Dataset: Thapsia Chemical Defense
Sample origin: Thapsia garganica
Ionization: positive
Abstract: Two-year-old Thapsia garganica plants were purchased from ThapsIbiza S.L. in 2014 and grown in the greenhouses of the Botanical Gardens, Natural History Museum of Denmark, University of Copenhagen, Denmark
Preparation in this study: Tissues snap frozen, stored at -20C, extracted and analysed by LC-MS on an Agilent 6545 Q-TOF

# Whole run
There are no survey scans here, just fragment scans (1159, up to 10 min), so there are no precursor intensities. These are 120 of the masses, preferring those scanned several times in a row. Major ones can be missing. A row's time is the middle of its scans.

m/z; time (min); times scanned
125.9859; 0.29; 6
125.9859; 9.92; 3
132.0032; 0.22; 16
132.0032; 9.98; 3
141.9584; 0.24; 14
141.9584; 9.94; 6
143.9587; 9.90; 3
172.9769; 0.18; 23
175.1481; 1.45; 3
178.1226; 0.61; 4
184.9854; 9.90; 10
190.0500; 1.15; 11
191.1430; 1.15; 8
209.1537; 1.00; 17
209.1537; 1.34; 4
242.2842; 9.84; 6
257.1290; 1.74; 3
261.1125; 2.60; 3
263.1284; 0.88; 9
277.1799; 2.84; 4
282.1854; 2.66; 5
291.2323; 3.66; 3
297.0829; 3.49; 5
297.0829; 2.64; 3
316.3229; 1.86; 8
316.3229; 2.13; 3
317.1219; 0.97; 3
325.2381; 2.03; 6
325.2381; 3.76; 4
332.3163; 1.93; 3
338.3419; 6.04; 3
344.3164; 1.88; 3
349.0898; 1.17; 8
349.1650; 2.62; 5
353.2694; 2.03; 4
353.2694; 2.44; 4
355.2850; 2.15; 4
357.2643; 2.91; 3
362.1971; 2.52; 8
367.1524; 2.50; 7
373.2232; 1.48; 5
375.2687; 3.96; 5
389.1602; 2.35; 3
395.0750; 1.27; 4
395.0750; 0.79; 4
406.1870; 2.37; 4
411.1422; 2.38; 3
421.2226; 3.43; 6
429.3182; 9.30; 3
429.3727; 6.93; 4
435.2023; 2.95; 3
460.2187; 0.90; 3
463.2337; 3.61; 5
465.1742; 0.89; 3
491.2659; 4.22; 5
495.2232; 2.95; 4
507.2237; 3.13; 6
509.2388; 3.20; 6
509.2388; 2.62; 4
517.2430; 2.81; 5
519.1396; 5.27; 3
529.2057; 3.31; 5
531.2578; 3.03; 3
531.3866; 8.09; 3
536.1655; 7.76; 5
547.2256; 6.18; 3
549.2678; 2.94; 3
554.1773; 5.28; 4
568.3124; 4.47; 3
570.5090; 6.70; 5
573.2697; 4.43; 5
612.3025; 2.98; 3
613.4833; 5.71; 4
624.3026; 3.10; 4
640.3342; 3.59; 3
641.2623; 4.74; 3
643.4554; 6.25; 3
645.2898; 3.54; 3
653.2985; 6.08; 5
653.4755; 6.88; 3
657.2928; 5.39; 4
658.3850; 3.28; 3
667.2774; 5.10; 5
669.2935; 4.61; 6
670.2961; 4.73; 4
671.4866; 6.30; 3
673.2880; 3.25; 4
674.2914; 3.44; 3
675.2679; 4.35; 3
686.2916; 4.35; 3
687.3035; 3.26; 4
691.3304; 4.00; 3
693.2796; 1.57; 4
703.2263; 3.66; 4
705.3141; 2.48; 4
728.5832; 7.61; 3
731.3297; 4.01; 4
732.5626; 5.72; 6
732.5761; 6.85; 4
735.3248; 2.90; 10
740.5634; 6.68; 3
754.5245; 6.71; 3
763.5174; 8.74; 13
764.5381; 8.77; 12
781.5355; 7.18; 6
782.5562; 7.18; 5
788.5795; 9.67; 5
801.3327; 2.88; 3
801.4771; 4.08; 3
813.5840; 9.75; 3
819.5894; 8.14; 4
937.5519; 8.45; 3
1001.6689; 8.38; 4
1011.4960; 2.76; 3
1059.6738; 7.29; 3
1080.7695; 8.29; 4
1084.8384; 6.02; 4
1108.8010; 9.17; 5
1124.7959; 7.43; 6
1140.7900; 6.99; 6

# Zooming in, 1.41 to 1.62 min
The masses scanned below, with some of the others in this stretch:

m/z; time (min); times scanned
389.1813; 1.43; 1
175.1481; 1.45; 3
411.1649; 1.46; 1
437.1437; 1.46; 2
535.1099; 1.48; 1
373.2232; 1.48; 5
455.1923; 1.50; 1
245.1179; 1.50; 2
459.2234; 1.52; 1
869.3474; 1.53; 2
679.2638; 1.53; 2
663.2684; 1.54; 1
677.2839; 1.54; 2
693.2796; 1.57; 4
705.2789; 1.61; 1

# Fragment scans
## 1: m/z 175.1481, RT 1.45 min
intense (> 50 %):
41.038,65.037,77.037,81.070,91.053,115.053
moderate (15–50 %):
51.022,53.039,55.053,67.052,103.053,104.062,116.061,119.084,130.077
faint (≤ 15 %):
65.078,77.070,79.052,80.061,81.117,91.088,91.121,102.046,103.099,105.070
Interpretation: Composition C13H19+; not identified further. May be an in-source fragment. (p = 0.99).
Peak formulas, by exact mass:
  m/z 41.038 C3H5+ loss of C10H14
  m/z 51.022 C4H3+ loss of C9H16
  m/z 53.039 C4H5+ loss of C9H14
  m/z 55.053 C4H7+ loss of C9H12
  m/z 65.037 C5H5+ loss of C8H14
  m/z 77.037 C6H5+ loss of C7H14
  m/z 81.070 C6H9+ loss of C7H10
  m/z 91.053 C7H7+ loss of C6H12
  m/z 103.053 C8H7+ loss of C5H12
  m/z 104.062 C8H8+•
  m/z 105.070 C8H9+ loss of C5H10
  m/z 119.084 C9H11+ loss of C4H8

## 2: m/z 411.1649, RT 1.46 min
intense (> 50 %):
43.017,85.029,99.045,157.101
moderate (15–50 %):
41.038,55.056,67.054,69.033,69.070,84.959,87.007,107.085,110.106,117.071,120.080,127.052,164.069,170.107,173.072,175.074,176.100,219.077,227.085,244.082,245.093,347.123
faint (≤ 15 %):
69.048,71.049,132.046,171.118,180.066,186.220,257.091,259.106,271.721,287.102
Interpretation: Small ions: 157.101 C12H13+, 120.080 C8H10N+, 107.085 C8H11+, 99.045 C5H7O2+, 87.007 C3H3O3+, 85.029 C4H5O2+, 69.070 C5H9+, 67.054 C5H7+, 43.017 C2H3O+, 41.038 C3H5+. Commonly read as 120.080 (phenylalanine immonium), though other structures fit.

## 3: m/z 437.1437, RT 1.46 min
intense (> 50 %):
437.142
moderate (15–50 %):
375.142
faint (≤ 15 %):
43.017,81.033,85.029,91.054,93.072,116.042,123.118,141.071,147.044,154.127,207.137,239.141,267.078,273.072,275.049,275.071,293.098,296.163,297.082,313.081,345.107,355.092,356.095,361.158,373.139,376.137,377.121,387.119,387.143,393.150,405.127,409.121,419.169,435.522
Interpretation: Ion formula probably C19H26NaO10+. A better scan would help confirm this. (p = 0.72).
Peak formulas, by exact mass:
  m/z 43.017 C2H3O+
  m/z 81.033 C5H5O+
  m/z 85.029 C4H5O2+
  m/z 91.054 C7H7+
  m/z 147.044 C9H7O2+
  m/z 207.137 C13H19O2+
  m/z 273.072 C13H14NaO5+ loss of C6H12O5
  m/z 293.098 C13H18NaO6+ loss of C6H8O4
  m/z 297.082 C10H17O10+ loss of C9H9Na
  m/z 375.142 C18H24NaO7+ loss of CH2O3
  m/z 393.150 C18H26NaO8+ loss of CO2
  m/z 437.142 C19H26NaO10+ precursor
Possible structures for C19H26O10 [M+Na]+ (probability):
  CC(O)(CC(=O)O)CC(=O)OCC1OC(OCc2ccccc2)C(O)C(O)C1O (12%)
  something else (88%)

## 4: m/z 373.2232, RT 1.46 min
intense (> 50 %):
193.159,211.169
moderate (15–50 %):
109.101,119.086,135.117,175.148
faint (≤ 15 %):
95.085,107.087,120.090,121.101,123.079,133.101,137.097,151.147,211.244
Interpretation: [M+H]+ of C19H32O7; a weak lead is CC1=C(CCC(C)OC2OC(CO)C(O)C(O)C2O)C(C)(C)CC(=O)C1 or something close to it. (p = 0.55). Class: Fatty Acyls.
Peak formulas, by exact mass:
  m/z 95.085 C7H11+
  m/z 109.101 C8H13+
  m/z 119.086 C9H11+
  m/z 133.101 C10H13+
  m/z 135.117 C10H15+
  m/z 175.148 C13H19+ loss of C6H14O7
  m/z 193.159 C13H21O+ loss of C6H12O6
  m/z 211.169 C13H23O2+ loss of C6H10O5

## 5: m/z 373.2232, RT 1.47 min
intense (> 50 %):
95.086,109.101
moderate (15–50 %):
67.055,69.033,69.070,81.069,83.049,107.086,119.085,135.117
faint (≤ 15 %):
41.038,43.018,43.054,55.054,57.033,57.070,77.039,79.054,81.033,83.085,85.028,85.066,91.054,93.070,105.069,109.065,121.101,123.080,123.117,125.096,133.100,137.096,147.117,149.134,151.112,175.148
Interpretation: Formula C19H32O7, ion [M+H]+. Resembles Megastigm-5-en-4-one 9-glucoside (CC1=C(CCC(C)OC2OC(CO)C(O)C(O)C2O)C(C)(C)CCC1=O) but not peak for peak; possibly an isomer.
Peak formulas, by exact mass:
  m/z 43.018 C2H3O+
  m/z 55.054 C4H7+
  m/z 57.033 C3H5O+
  m/z 57.070 C4H9+
  m/z 67.055 C5H7+
  m/z 69.033 C4H5O+
  m/z 69.070 C5H9+
  m/z 79.054 C6H7+
  m/z 81.033 C5H5O+
  m/z 81.069 C6H9+
  m/z 83.049 C5H7O+
  m/z 83.085 C6H11+
  m/z 85.028 C4H5O2+
  m/z 85.066 C5H9O+
  m/z 91.054 C7H7+
  m/z 93.070 C7H9+
  m/z 95.086 C7H11+
  m/z 105.069 C8H9+
  m/z 107.086 C8H11+
  m/z 109.065 C7H9O+
  m/z 109.101 C8H13+
  m/z 119.085 C9H11+
  m/z 121.101 C9H13+
  m/z 123.080 C8H11O+
  m/z 123.117 C9H15+
  m/z 133.100 C10H13+
  m/z 135.117 C10H15+
  m/z 137.096 C9H13O+
  m/z 147.117 C11H15+
  m/z 151.112 C10H15O+
  m/z 175.148 C13H19+ loss of C6H14O7

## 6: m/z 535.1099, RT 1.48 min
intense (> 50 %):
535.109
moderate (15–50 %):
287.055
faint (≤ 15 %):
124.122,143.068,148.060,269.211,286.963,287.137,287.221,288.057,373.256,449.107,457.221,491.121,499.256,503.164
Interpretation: Ion C24H23O14+, likely [M+H]+ of C24H22O14; structure open. A better scan would help confirm this. (p = 0.80).
Peak formulas, by exact mass:
  m/z 287.055 C15H11O6+
  m/z 449.107 C21H21O11+ loss of C3H2O3
  m/z 491.121 C23H23O12+ loss of CO2
  m/z 535.109 C24H23O14+ precursor

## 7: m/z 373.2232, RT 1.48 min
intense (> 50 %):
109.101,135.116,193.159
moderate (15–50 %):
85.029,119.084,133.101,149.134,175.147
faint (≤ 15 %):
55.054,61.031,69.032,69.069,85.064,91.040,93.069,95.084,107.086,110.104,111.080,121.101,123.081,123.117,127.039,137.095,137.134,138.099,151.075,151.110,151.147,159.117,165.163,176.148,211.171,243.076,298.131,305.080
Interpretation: Ion C19H33O7+, likely [M+H]+ of C19H32O7; structure open. (p = 0.94). Class: Fatty Acyls.
Peak formulas, by exact mass:
  m/z 55.054 C4H7+
  m/z 69.032 C4H5O+
  m/z 69.069 C5H9+
  m/z 85.029 C4H5O2+
  m/z 85.064 C5H9O+
  m/z 91.040 C3H7O3+
  m/z 93.069 C7H9+
  m/z 95.084 C7H11+
  m/z 107.086 C8H11+
  m/z 109.101 C8H13+
  m/z 111.080 C7H11O+
  m/z 119.084 C9H11+
  m/z 121.101 C9H13+
  m/z 123.081 C8H11O+
  m/z 123.117 C9H15+
  m/z 127.039 C6H7O3+
  m/z 133.101 C10H13+
  m/z 135.116 C10H15+
  m/z 137.095 C9H13O+
  m/z 151.075 C9H11O2+
  m/z 151.110 C10H15O+
  m/z 151.147 C11H19+
  m/z 159.117 C12H15+
  m/z 165.163 C12H21+
  m/z 175.147 C13H19+ loss of C6H14O7
  m/z 193.159 C13H21O+ loss of C6H12O6
Possible structures for C19H32O7 [M+H]+ (probability):
  CC1=CC(=O)CC(C)(C)C1CCC(C)OC1OC(CO)C(O)C(O)C1O (12%)
  something else (88%)

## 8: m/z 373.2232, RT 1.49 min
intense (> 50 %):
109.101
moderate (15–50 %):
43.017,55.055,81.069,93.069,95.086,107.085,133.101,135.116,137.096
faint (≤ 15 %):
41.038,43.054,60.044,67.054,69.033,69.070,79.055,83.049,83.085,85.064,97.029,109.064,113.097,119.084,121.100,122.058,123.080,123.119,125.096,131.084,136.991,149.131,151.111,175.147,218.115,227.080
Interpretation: Ion C19H33O7+, likely [M+H]+ of C19H32O7; structure open. (p = 0.93). Class: Fatty Acyls.
Peak formulas, by exact mass:
  m/z 41.038 C3H5+
  m/z 43.017 C2H3O+
  m/z 43.054 C3H7+
  m/z 55.055 C4H7+
  m/z 67.054 C5H7+
  m/z 69.070 C5H9+
  m/z 81.069 C6H9+
  m/z 83.049 C5H7O+
  m/z 85.064 C5H9O+
  m/z 93.069 C7H9+
  m/z 95.086 C7H11+
  m/z 107.085 C8H11+
  m/z 109.101 C8H13+
  m/z 121.100 C9H13+
  m/z 123.080 C8H11O+
  m/z 125.096 C8H13O+
  m/z 133.101 C10H13+
  m/z 135.116 C10H15+
  m/z 137.096 C9H13O+
  m/z 149.131 C11H17+
  m/z 151.111 C10H15O+
  m/z 175.147 C13H19+ loss of C6H14O7
Possible structures for C19H32O7 [M+H]+ (probability):
  Megastigm-5-en-4-one 9-glucoside, CC1=C(CCC(C)OC2OC(CO)C(O)C(O)C2O)C(C)(C)CCC1=O (7%)
  CC1=CC(=O)CC(C)(C)C1CCC(C)OC1OC(CO)C(O)C(O)C1O (6%)
  something else (87%)

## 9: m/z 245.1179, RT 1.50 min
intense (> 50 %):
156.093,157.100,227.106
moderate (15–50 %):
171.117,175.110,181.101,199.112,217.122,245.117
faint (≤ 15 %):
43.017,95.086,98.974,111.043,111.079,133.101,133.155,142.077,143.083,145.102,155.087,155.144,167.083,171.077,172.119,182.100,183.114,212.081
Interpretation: Composition C15H17O3+; not identified further. (p = 1.00).
Peak formulas, by exact mass:
  m/z 43.017 C2H3O+
  m/z 95.086 C7H11+ loss of C8H6O3
  m/z 133.101 C10H13+ loss of C5H4O3
  m/z 142.077 C11H10+•
  m/z 145.102 C11H13+ loss of C4H4O3
  m/z 156.093 C12H12+•
  m/z 157.100 C12H13+ loss of C3H4O3
  m/z 171.117 C13H15+ loss of C2H2O3
  m/z 175.110 C12H15O+ loss of C3H2O2
  m/z 181.101 C14H13+ loss of CH2O2 + H2O
  m/z 199.112 C14H15O+ loss of CH2O2
  m/z 217.122 C14H17O2+ loss of CO
  m/z 227.106 C15H15O2+ loss of H2O
  m/z 245.117 C15H17O3+ precursor

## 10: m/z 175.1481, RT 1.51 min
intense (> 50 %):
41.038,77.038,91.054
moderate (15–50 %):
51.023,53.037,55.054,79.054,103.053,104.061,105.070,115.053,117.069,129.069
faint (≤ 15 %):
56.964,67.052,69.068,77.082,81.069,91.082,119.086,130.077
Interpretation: Composition C13H19+; not identified further. May be an in-source fragment. (p = 0.99).
Peak formulas, by exact mass:
  m/z 41.038 C3H5+ loss of C10H14
  m/z 51.023 C4H3+ loss of C9H16
  m/z 55.054 C4H7+ loss of C9H12
  m/z 77.038 C6H5+ loss of C7H14
  m/z 79.054 C6H7+ loss of C7H12
  m/z 81.069 C6H9+ loss of C7H10
  m/z 91.054 C7H7+ loss of C6H12
  m/z 105.070 C8H9+ loss of C5H10
  m/z 117.069 C9H9+ loss of C4H10
  m/z 119.086 C9H11+ loss of C4H8

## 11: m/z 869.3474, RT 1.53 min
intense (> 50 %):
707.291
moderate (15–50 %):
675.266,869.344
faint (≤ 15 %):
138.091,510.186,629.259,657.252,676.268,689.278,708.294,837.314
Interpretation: Ion C42H53N4O16+, likely [M+H]+ of C42H52N4O16; structure open. (p = 0.88). Class: Tetrapyrroles and derivatives.
Peak formulas, by exact mass:
  m/z 138.091 C8H12NO+
  m/z 707.291 C36H43N4O11+ loss of C6H10O5
  m/z 837.314 C41H49N4O15+ loss of CH4O
  m/z 869.344 C42H53N4O16+ precursor

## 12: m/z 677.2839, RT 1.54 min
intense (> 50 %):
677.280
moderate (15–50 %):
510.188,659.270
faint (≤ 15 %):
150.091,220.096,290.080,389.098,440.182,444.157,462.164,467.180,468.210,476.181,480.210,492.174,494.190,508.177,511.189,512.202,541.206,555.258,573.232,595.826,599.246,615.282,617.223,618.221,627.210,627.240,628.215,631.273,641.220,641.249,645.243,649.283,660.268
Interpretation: Level 4: C33H39F3N4O8 | [M+H]+.
Peak formulas, by exact mass:
  m/z 617.223 C30H32F3N4O7+ loss of C3H8O
  m/z 627.240 C32H34F3N4O6+
  m/z 631.273 C32H38F3N4O6+ loss of CH2O2
  m/z 649.283 C32H40F3N4O7+ loss of CO
  m/z 659.270 C33H38F3N4O7+ loss of H2O
  m/z 677.280 C33H40F3N4O8+ precursor

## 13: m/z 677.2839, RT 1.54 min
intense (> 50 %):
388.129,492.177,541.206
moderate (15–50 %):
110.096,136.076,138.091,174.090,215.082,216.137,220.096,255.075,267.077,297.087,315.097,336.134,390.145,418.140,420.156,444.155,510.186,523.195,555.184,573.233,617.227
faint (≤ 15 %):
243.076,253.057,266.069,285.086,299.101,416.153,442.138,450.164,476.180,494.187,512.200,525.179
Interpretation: Small ions: 136.076 C8H10NO+, 110.096 C7H12N+. Commonly read as 136.076 (tyrosine immonium), though other structures fit.

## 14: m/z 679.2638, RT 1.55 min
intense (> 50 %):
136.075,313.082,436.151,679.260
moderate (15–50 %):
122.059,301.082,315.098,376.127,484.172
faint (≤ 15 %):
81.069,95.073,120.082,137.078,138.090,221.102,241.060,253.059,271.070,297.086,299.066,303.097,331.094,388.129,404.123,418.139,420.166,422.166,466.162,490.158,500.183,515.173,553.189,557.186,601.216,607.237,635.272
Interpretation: Mass differences fit CO2 to 635.272, C6H6 to 601.216.

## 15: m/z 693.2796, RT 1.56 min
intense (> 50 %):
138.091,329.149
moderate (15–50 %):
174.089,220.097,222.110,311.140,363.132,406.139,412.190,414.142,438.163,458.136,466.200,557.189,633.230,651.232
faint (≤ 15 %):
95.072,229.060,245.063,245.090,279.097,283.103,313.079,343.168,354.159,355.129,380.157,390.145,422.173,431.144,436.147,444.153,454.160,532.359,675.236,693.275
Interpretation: Mass differences fit C3H6 to 651.232.

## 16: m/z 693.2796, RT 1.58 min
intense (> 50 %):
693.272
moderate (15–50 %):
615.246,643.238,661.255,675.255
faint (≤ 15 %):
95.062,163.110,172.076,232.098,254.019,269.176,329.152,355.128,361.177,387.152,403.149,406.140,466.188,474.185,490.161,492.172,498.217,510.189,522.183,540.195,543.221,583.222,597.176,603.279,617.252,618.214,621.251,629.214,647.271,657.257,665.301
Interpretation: Mass differences fit CH4O to 661.255, CH2O2 to 647.271.

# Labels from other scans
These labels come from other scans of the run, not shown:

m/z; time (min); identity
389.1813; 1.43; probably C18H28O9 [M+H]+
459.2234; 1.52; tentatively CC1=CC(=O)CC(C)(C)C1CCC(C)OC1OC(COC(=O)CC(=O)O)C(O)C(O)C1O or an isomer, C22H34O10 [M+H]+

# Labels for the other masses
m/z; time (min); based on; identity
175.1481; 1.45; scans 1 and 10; C13H19+
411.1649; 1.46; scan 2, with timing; probably [M+Na]+ of the molecule that gives 389.1813 (C18H28O9)
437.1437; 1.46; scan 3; tentatively C19H26NaO10+
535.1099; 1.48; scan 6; probably C24H22O14 [M+H]+
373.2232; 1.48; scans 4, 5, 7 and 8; tentatively CC1=C(CCC(C)OC2OC(CO)C(O)C(O)C2O)C(C)(C)CC(=O)C1 or an isomer, C19H32O7 [M+H]+
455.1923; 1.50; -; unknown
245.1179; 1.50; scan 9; C15H17O3+
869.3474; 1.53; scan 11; probably C42H52N4O16 [M+H]+
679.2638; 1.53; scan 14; unknown
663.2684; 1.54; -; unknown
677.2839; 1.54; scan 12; probably C33H39F3N4O8 [M+H]+
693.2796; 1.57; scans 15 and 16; unknown
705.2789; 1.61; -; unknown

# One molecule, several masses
- At 1.43 min, 2 masses probably come from one molecule, C18H28O9: 389.1813 [M+H]+ and 411.1649 [M+Na]+.